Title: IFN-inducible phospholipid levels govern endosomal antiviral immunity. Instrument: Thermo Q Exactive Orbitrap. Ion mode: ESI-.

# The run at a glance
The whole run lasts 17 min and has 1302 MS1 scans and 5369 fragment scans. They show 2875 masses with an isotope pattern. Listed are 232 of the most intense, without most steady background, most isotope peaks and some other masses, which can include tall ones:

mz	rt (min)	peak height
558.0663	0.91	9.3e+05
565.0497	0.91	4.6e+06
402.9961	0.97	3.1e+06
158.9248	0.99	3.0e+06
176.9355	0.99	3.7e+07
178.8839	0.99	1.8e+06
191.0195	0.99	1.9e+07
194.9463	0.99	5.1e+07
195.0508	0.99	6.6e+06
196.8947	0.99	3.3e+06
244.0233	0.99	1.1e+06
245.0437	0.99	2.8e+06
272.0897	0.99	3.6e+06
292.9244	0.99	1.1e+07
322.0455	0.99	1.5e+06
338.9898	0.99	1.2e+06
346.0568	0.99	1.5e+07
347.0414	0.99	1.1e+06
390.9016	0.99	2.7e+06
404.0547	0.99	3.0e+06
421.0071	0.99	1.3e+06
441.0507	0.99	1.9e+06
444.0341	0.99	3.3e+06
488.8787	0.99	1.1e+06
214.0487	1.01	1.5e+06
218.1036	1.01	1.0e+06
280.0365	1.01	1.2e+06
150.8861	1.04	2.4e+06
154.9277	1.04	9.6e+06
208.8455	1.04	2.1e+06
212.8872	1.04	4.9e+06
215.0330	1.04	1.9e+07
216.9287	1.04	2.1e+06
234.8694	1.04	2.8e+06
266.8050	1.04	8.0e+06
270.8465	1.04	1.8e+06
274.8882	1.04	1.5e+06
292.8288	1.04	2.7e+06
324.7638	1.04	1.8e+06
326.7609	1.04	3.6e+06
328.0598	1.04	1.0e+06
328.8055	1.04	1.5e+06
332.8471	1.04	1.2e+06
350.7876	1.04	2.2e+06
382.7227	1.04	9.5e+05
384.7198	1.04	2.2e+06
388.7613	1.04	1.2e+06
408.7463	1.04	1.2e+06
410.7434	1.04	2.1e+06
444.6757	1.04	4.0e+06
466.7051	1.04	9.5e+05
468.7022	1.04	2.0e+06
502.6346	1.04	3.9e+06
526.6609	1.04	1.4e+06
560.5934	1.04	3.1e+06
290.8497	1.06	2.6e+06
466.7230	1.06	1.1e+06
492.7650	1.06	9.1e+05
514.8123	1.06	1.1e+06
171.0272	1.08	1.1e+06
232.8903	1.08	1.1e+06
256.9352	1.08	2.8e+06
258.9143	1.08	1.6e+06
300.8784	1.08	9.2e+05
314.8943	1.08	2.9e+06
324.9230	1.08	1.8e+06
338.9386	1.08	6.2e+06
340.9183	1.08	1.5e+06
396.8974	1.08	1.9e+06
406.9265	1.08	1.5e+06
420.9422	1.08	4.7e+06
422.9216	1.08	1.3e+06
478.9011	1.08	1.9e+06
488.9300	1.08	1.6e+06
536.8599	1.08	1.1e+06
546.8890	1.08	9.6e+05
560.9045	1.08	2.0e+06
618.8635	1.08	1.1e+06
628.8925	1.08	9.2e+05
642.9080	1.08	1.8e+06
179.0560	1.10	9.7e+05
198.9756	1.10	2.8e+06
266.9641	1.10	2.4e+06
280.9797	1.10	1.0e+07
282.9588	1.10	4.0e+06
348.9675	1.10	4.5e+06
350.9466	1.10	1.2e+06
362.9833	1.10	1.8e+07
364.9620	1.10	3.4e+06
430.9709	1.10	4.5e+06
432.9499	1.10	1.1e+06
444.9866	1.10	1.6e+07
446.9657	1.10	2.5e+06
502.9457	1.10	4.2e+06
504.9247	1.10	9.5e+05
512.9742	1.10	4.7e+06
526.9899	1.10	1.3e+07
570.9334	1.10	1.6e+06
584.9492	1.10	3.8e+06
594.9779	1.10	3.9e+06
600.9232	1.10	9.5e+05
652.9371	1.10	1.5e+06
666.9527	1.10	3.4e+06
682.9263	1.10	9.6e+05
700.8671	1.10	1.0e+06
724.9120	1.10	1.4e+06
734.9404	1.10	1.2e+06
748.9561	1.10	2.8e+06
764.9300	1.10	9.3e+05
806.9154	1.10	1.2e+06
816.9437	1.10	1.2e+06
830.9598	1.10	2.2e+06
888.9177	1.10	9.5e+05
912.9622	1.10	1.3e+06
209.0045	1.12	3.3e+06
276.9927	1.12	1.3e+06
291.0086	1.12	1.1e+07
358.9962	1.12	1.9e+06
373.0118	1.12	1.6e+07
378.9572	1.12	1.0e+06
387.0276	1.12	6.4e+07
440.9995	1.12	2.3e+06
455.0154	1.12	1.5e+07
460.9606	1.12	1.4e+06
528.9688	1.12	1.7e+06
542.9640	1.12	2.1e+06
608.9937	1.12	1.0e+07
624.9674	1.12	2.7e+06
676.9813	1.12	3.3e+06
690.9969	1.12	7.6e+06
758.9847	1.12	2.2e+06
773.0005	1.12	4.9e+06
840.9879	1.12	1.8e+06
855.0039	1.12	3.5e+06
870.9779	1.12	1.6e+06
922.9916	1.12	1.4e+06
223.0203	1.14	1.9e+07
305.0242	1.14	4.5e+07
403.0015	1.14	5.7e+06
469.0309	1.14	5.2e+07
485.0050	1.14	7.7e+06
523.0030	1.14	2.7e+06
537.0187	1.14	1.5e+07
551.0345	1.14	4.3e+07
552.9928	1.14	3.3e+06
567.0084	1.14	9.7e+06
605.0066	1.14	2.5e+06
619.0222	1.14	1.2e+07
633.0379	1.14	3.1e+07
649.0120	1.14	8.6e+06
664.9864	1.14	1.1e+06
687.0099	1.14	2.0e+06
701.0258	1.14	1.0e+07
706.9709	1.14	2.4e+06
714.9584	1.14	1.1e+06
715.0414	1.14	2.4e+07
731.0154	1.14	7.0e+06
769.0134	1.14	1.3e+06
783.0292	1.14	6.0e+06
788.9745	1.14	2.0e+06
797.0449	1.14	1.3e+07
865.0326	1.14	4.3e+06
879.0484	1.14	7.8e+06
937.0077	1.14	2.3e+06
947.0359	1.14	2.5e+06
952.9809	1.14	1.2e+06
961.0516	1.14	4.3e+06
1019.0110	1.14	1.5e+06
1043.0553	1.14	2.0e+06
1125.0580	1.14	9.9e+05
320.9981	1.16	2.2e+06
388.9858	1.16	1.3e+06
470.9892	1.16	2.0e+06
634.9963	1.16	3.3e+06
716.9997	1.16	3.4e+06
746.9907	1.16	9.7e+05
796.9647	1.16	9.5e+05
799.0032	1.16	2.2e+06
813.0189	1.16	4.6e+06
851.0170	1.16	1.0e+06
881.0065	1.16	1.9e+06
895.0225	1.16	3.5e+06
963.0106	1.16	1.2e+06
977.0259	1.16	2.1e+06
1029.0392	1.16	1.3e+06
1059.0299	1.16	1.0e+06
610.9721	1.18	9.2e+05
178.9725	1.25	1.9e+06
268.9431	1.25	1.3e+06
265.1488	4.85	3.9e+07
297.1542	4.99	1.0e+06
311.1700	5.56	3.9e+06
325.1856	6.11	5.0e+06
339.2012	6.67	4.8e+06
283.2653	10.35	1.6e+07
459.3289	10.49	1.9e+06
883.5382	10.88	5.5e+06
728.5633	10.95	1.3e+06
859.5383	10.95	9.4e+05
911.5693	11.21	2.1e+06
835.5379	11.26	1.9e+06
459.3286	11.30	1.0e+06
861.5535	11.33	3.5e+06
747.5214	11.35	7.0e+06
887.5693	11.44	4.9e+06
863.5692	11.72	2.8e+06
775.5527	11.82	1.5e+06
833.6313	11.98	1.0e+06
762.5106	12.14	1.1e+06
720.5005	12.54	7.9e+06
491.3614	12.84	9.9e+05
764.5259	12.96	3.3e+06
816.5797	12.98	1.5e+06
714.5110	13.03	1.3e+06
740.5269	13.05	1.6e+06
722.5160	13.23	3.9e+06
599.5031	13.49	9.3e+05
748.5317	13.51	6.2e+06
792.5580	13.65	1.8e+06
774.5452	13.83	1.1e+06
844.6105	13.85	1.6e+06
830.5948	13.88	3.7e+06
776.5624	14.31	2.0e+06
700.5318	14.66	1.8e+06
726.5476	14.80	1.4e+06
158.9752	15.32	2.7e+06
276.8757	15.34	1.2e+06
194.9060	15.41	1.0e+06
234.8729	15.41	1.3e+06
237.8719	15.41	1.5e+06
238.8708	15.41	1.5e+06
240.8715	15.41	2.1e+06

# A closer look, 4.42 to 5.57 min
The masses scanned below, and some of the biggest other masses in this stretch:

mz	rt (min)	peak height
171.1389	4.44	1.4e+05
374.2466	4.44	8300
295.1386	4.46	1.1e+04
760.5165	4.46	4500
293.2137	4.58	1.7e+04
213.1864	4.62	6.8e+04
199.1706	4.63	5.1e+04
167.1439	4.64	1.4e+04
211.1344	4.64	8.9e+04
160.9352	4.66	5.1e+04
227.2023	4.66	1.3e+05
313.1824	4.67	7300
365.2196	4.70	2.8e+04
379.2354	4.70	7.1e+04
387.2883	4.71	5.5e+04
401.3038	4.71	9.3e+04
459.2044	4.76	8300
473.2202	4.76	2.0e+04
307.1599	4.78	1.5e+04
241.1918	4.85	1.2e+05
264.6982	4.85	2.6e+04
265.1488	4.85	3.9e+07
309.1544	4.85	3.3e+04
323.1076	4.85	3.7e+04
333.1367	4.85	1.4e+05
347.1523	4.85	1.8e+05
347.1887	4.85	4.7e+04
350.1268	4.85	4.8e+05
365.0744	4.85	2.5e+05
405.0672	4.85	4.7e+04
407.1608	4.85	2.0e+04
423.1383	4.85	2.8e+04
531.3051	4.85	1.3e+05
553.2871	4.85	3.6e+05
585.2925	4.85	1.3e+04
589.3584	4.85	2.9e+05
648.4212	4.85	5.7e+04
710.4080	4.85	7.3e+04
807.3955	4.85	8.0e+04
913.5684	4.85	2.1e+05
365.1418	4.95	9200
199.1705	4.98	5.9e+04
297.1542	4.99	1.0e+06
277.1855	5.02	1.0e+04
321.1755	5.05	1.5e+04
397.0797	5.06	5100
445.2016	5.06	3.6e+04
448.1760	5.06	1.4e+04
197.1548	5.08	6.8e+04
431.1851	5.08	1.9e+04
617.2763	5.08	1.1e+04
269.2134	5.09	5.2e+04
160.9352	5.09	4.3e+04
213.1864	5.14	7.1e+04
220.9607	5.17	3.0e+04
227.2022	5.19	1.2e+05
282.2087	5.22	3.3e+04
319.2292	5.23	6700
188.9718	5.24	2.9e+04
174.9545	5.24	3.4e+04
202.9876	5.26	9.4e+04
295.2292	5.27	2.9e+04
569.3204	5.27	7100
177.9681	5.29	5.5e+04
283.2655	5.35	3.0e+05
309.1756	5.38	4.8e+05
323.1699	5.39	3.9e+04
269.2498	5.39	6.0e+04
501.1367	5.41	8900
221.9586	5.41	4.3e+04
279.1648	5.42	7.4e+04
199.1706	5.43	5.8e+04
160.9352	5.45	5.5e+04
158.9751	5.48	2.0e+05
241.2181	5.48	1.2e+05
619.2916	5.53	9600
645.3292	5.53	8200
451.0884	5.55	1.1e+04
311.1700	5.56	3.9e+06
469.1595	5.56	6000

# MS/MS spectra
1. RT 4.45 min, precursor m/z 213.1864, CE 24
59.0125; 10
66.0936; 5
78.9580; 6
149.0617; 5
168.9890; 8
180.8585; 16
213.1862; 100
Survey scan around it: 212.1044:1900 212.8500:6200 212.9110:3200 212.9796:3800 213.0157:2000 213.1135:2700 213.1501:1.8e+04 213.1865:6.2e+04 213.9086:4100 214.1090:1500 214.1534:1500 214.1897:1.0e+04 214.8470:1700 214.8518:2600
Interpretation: Best ion formula, uncertain: C13H25O2-. This scan alone may not settle the call.

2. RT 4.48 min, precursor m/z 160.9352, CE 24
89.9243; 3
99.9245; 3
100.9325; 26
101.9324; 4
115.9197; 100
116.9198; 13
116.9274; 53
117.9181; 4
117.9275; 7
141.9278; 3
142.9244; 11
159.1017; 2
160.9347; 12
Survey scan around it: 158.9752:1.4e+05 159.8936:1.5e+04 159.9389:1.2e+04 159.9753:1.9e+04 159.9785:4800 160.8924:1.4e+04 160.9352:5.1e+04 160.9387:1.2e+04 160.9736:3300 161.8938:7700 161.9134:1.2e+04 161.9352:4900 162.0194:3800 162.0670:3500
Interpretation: Likely inorganic or metal-containing ion. Estimated probability 0.80.

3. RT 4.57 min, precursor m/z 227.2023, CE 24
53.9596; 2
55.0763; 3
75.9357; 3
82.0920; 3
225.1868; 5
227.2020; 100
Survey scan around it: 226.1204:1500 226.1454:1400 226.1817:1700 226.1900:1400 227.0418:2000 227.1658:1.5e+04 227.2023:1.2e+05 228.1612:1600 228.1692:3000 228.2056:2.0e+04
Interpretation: Best ion formula, uncertain: C14H27O2-. This scan alone may not settle the call.

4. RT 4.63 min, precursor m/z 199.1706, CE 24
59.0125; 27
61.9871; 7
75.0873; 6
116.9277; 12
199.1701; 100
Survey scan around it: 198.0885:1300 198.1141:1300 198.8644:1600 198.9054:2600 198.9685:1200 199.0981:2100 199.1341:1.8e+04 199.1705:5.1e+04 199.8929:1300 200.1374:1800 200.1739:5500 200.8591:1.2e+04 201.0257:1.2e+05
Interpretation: Best ion formula, uncertain: C12H23O2-.

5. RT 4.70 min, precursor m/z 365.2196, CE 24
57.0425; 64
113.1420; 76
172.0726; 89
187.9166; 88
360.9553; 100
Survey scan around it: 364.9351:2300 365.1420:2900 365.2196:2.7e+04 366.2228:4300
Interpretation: Best ion formula, uncertain: C17H33O8-. Much of the strong signal is not assigned to this ion.

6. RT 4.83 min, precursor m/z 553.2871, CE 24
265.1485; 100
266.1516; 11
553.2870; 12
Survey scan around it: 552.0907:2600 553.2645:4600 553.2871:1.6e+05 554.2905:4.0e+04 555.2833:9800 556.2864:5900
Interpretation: Composition C24H50NaO8S2-; not identified further. This ion alone may not settle the call. Estimated probability 0.95.
Assigned peaks: 265.1485 = C12H25O4S- | 553.2870 = C24H50NaO8S2- (precursor)

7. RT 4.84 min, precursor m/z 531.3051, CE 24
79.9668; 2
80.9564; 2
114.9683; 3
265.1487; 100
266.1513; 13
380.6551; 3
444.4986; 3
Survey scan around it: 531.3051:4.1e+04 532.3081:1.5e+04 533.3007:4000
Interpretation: Composition C24H51O8S2-; not identified further. Estimated probability 0.96. Class: Organic sulfuric acids and derivatives. This ion alone may not settle the call.
Assigned peaks: 265.1487 = C12H25O4S-

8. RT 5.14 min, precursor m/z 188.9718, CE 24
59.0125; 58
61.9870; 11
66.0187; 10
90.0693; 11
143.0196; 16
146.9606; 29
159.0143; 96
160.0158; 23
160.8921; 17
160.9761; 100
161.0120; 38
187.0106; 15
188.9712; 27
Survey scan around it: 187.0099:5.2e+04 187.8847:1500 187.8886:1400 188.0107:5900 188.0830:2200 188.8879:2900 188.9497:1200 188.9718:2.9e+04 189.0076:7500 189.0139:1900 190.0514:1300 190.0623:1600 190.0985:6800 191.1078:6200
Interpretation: Mass differences fit CO to 160.9761, C2H2O to 146.9606.

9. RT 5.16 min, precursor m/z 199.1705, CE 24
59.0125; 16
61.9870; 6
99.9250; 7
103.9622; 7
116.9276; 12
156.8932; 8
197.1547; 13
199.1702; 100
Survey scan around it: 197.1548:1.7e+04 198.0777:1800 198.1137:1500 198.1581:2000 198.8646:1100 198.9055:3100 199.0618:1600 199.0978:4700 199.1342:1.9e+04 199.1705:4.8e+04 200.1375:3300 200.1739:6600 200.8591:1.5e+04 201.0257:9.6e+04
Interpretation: Composition C12H23O2-; not identified further. This scan alone may not settle the call.

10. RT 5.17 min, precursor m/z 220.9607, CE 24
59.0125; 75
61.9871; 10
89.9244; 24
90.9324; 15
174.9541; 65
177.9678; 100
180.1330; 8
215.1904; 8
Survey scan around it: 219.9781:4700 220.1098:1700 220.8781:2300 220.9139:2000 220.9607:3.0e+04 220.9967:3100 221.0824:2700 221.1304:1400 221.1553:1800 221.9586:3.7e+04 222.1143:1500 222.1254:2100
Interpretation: Likely inorganic or metal-containing ion. Estimated probability 0.80.

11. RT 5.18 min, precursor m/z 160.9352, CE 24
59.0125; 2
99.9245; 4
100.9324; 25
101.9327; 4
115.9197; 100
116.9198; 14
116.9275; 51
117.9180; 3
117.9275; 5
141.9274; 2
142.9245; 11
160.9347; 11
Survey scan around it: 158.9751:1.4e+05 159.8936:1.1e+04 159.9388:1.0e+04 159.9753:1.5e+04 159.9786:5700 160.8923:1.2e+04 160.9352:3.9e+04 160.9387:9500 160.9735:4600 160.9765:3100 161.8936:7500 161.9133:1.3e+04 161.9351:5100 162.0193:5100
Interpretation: Likely inorganic or metal-containing ion. Estimated probability 0.80.

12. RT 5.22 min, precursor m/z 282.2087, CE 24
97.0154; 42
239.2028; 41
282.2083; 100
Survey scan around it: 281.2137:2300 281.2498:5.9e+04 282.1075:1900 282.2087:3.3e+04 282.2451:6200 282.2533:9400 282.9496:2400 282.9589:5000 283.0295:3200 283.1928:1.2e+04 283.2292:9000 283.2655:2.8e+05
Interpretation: Best ion formula, uncertain: C16H28NO3-.

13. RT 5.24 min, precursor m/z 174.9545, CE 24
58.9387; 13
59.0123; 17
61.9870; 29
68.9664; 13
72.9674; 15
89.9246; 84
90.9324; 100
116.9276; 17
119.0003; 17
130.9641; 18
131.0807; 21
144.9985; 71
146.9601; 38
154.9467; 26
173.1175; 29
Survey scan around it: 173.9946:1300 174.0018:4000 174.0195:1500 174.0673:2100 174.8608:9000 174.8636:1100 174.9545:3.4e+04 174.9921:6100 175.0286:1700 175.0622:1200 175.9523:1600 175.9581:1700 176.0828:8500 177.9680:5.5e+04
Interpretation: Likely inorganic or metal-containing ion. Estimated probability 0.80.

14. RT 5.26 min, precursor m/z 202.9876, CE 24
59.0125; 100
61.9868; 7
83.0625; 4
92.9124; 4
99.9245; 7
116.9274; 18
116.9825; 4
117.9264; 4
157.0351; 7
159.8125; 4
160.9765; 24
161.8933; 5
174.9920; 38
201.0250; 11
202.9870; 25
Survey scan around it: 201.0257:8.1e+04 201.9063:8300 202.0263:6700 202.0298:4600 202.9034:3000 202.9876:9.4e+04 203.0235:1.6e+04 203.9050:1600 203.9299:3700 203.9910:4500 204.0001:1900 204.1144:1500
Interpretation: Mass differences fit CO to 174.9920, C2H2O to 160.9765.

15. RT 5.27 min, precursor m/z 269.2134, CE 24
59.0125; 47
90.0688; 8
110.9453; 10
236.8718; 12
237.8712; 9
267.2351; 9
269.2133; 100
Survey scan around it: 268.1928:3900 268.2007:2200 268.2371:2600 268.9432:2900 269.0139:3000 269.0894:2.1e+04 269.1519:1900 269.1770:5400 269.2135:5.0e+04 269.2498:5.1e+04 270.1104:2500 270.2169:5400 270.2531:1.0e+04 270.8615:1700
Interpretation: Best ion formula, uncertain: C16H29O3-. This scan alone may not settle the call. The spectrum may be mixed.

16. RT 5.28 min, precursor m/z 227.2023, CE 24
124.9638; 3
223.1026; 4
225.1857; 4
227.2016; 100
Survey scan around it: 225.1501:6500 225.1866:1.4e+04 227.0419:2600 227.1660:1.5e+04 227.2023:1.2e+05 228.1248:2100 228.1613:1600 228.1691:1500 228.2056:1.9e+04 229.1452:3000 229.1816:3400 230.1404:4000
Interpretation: Composition C14H27O2-; not identified further. This scan alone may not settle the call.

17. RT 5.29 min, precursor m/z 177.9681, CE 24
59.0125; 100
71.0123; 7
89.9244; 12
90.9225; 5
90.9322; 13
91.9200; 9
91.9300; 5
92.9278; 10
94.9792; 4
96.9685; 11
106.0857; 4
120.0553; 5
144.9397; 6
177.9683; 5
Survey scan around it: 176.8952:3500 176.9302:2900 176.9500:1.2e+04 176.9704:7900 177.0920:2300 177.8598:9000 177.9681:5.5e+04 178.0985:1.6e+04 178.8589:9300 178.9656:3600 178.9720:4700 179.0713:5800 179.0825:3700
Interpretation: Likely inorganic or metal-containing ion. Estimated probability 0.80.

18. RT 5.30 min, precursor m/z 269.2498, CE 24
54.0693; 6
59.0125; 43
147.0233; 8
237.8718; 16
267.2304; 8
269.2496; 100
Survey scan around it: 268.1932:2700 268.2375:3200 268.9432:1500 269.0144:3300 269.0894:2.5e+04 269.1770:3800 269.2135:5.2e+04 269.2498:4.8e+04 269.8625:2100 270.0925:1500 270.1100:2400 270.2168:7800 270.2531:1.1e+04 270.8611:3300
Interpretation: Best ion formula, uncertain: C17H33O2-. The spectrum may be mixed.

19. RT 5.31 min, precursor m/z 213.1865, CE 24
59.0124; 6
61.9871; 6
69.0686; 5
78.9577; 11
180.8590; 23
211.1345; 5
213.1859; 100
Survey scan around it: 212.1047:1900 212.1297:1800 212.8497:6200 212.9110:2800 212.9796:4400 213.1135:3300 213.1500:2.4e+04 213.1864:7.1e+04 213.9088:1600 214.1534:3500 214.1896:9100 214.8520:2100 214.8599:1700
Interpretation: Composition C13H25O2-; not identified further. This scan alone may not settle the call.

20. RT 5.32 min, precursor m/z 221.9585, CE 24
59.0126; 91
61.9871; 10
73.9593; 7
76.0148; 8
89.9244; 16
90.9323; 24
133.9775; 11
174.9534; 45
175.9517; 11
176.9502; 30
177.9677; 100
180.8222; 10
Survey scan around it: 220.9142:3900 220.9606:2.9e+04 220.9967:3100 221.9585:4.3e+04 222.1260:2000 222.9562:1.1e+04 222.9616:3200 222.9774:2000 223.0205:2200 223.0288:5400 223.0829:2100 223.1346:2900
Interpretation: Likely inorganic or metal-containing ion. Estimated probability 0.80.

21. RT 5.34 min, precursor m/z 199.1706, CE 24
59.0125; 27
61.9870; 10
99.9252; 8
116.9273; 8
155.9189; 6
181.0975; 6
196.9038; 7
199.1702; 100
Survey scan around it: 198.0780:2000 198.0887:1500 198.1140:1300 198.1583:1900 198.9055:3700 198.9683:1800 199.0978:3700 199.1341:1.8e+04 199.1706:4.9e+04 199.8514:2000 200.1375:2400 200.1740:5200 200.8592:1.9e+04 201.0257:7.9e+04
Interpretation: Composition C12H23O2-; not identified further. This scan alone may not settle the call.

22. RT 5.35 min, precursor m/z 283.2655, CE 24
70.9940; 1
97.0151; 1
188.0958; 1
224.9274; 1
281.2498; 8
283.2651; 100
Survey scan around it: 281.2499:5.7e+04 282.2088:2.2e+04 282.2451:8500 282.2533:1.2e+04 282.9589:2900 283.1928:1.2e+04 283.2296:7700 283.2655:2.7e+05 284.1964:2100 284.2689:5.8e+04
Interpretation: C18H35O2-; most likely C18H36O2 as [M-H]-. No structure assigned.

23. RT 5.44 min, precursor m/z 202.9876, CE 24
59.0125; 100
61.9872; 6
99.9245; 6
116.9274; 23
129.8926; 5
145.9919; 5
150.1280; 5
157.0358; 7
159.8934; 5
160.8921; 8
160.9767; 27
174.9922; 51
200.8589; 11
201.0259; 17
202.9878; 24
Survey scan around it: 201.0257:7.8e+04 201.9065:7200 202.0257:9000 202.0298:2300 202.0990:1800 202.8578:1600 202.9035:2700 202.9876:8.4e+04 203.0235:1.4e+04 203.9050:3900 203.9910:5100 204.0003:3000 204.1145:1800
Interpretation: Mass differences fit CO to 174.9922, C2H2O to 160.9767.

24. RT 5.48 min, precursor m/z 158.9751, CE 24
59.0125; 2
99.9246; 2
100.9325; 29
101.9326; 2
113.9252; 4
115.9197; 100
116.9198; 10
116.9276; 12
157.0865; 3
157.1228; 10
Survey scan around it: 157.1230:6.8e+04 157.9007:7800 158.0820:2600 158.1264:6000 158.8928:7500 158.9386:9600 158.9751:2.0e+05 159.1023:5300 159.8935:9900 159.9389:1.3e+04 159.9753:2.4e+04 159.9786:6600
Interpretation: Likely inorganic or metal-containing ion. Estimated probability 0.80.

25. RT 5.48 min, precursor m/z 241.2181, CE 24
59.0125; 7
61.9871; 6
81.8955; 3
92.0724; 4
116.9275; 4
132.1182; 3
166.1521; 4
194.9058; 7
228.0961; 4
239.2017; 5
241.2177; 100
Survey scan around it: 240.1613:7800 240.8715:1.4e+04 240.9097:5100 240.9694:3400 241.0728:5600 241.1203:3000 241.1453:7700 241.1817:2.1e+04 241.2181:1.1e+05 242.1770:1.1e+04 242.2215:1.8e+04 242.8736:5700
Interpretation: Composition C15H29O2-; not identified further. This scan alone may not settle the call.

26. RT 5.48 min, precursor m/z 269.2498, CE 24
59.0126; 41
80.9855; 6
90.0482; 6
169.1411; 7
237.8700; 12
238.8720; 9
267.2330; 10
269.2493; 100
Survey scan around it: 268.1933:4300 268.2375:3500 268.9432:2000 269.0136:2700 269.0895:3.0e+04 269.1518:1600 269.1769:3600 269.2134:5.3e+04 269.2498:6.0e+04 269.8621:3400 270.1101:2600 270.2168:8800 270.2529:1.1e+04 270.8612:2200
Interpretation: C17H33O2-; most likely C17H34O2 as [M-H]-. No structure assigned. The spectrum may be mixed.

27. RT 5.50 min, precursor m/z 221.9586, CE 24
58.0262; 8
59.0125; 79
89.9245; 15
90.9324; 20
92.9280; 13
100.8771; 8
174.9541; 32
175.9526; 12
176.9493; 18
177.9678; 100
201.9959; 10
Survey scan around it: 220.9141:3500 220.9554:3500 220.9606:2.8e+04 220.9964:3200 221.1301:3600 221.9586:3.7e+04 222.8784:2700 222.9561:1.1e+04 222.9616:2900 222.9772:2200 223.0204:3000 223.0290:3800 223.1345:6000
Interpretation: Likely inorganic or metal-containing ion. Estimated probability 0.80.

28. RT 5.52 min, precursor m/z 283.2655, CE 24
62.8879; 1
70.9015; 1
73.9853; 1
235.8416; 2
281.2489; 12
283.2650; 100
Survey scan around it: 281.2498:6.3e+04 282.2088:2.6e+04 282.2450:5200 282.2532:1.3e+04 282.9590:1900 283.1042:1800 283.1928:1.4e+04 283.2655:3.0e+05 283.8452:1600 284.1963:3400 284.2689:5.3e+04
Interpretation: C18H35O2-; most likely C18H36O2 as [M-H]-. No structure assigned.

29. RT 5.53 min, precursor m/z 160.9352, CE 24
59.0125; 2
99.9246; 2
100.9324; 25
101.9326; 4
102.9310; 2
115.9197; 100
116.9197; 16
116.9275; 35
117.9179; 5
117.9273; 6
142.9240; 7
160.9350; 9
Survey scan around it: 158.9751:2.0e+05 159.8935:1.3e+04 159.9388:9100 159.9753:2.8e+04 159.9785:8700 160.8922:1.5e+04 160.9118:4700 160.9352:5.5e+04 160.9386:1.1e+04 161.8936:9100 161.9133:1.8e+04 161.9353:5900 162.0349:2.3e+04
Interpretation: Likely inorganic or metal-containing ion. Estimated probability 0.80.

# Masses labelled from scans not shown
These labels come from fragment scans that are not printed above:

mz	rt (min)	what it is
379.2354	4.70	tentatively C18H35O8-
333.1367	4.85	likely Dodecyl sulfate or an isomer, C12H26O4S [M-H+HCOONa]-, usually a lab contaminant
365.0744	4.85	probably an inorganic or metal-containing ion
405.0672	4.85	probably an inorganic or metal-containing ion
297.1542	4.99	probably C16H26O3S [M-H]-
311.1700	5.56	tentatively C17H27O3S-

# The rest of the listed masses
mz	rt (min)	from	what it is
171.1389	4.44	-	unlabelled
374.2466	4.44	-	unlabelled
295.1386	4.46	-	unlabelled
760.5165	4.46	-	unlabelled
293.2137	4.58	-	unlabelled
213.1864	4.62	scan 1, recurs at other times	tentatively C13H25O2- (perhaps background, or a peak's tail)
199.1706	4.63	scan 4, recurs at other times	tentatively C12H23O2- (perhaps background, or a peak's tail)
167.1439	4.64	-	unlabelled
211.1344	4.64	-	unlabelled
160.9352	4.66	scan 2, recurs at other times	probably an inorganic or metal-containing ion (perhaps background, or a peak's tail)
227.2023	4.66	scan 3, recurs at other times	tentatively C14H27O2- (perhaps background, or a peak's tail)
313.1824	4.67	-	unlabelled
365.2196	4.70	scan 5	tentatively C17H33O8- (the spectrum may be mixed)
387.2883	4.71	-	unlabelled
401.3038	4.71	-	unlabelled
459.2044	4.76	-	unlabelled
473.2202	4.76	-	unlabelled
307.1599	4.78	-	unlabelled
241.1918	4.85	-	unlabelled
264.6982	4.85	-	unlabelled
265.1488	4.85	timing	probably [M-H]- of the molecule that gives 333.1367 (likely Dodecyl sulfate or an isomer), usually a lab contaminant
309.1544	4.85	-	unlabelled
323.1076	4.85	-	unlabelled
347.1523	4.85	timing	probably [M-H+CH3COONa]- of the molecule that gives 333.1367 (likely Dodecyl sulfate or an isomer), usually a lab contaminant
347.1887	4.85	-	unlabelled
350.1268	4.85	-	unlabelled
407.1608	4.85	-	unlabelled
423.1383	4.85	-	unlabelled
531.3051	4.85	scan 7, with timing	probably [2M-H]- of the molecule that gives 333.1367 (likely Dodecyl sulfate or an isomer), usually a lab contaminant
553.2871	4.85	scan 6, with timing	probably [2M+Na-2H]- of the molecule that gives 333.1367 (likely Dodecyl sulfate or an isomer), usually a lab contaminant
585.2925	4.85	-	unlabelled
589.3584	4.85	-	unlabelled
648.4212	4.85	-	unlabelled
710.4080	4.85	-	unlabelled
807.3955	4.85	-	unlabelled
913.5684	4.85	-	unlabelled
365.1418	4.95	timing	probably [M-H+HCOONa]- of the molecule that gives 297.1542 (C16H26O3S)
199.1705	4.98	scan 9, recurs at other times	probably C12H23O2- (perhaps background, or a peak's tail)
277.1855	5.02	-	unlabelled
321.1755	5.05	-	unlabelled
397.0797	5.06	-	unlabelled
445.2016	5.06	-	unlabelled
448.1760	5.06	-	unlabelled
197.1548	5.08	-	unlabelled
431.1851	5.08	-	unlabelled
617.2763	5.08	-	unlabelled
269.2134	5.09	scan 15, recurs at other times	tentatively C16H29O3- (the spectrum may be mixed) (perhaps background, or a peak's tail)
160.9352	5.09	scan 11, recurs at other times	probably an inorganic or metal-containing ion (perhaps background, or a peak's tail)
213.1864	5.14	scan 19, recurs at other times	probably C13H25O2- (perhaps background, or a peak's tail)
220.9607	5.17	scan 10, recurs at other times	probably an inorganic or metal-containing ion (perhaps background, or a peak's tail)
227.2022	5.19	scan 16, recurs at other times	probably C14H27O2- (perhaps background, or a peak's tail)
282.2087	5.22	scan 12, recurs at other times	tentatively C16H28NO3- (perhaps background, or a peak's tail)
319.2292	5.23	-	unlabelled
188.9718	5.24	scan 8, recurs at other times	unlabelled (perhaps background, or a peak's tail)
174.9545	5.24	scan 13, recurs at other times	probably an inorganic or metal-containing ion (perhaps background, or a peak's tail)
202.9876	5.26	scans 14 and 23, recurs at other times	unlabelled (perhaps background, or a peak's tail)
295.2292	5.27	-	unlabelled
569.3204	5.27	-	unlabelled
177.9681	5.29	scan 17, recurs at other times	probably an inorganic or metal-containing ion (perhaps background, or a peak's tail)
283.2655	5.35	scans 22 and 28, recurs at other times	probably C18H36O2 [M-H]- (perhaps background, or a peak's tail)
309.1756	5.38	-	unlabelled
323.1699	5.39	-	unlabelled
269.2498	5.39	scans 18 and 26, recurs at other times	probably C17H34O2 [M-H]- (the spectrum may be mixed) (perhaps background, or a peak's tail)
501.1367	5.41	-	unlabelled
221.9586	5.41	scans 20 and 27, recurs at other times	probably an inorganic or metal-containing ion (perhaps background, or a peak's tail)
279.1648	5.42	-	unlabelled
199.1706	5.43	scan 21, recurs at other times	probably C12H23O2- (perhaps background, or a peak's tail)
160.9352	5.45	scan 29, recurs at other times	probably an inorganic or metal-containing ion (perhaps background, or a peak's tail)
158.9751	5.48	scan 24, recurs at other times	probably an inorganic or metal-containing ion (perhaps background, or a peak's tail)
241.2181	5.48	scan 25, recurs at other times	probably C15H29O2- (perhaps background, or a peak's tail)
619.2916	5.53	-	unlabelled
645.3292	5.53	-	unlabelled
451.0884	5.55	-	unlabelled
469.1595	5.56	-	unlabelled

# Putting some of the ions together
- At 4.85 min, 5 masses probably come from one molecule, likely Dodecyl sulfate or an isomer (C12H26O4S), usually a lab contaminant: 333.1367 [M-H+HCOONa]-, 265.1488 [M-H]-, 347.1523 [M-H+CH3COONa]-, 531.3051 [2M-H]- and 553.2871 [2M+Na-2H]-.
- At 4.99 min, 2 masses probably come from one molecule, C16H26O3S: 297.1542 [M-H]- and 365.1418 [M-H+HCOONa]-.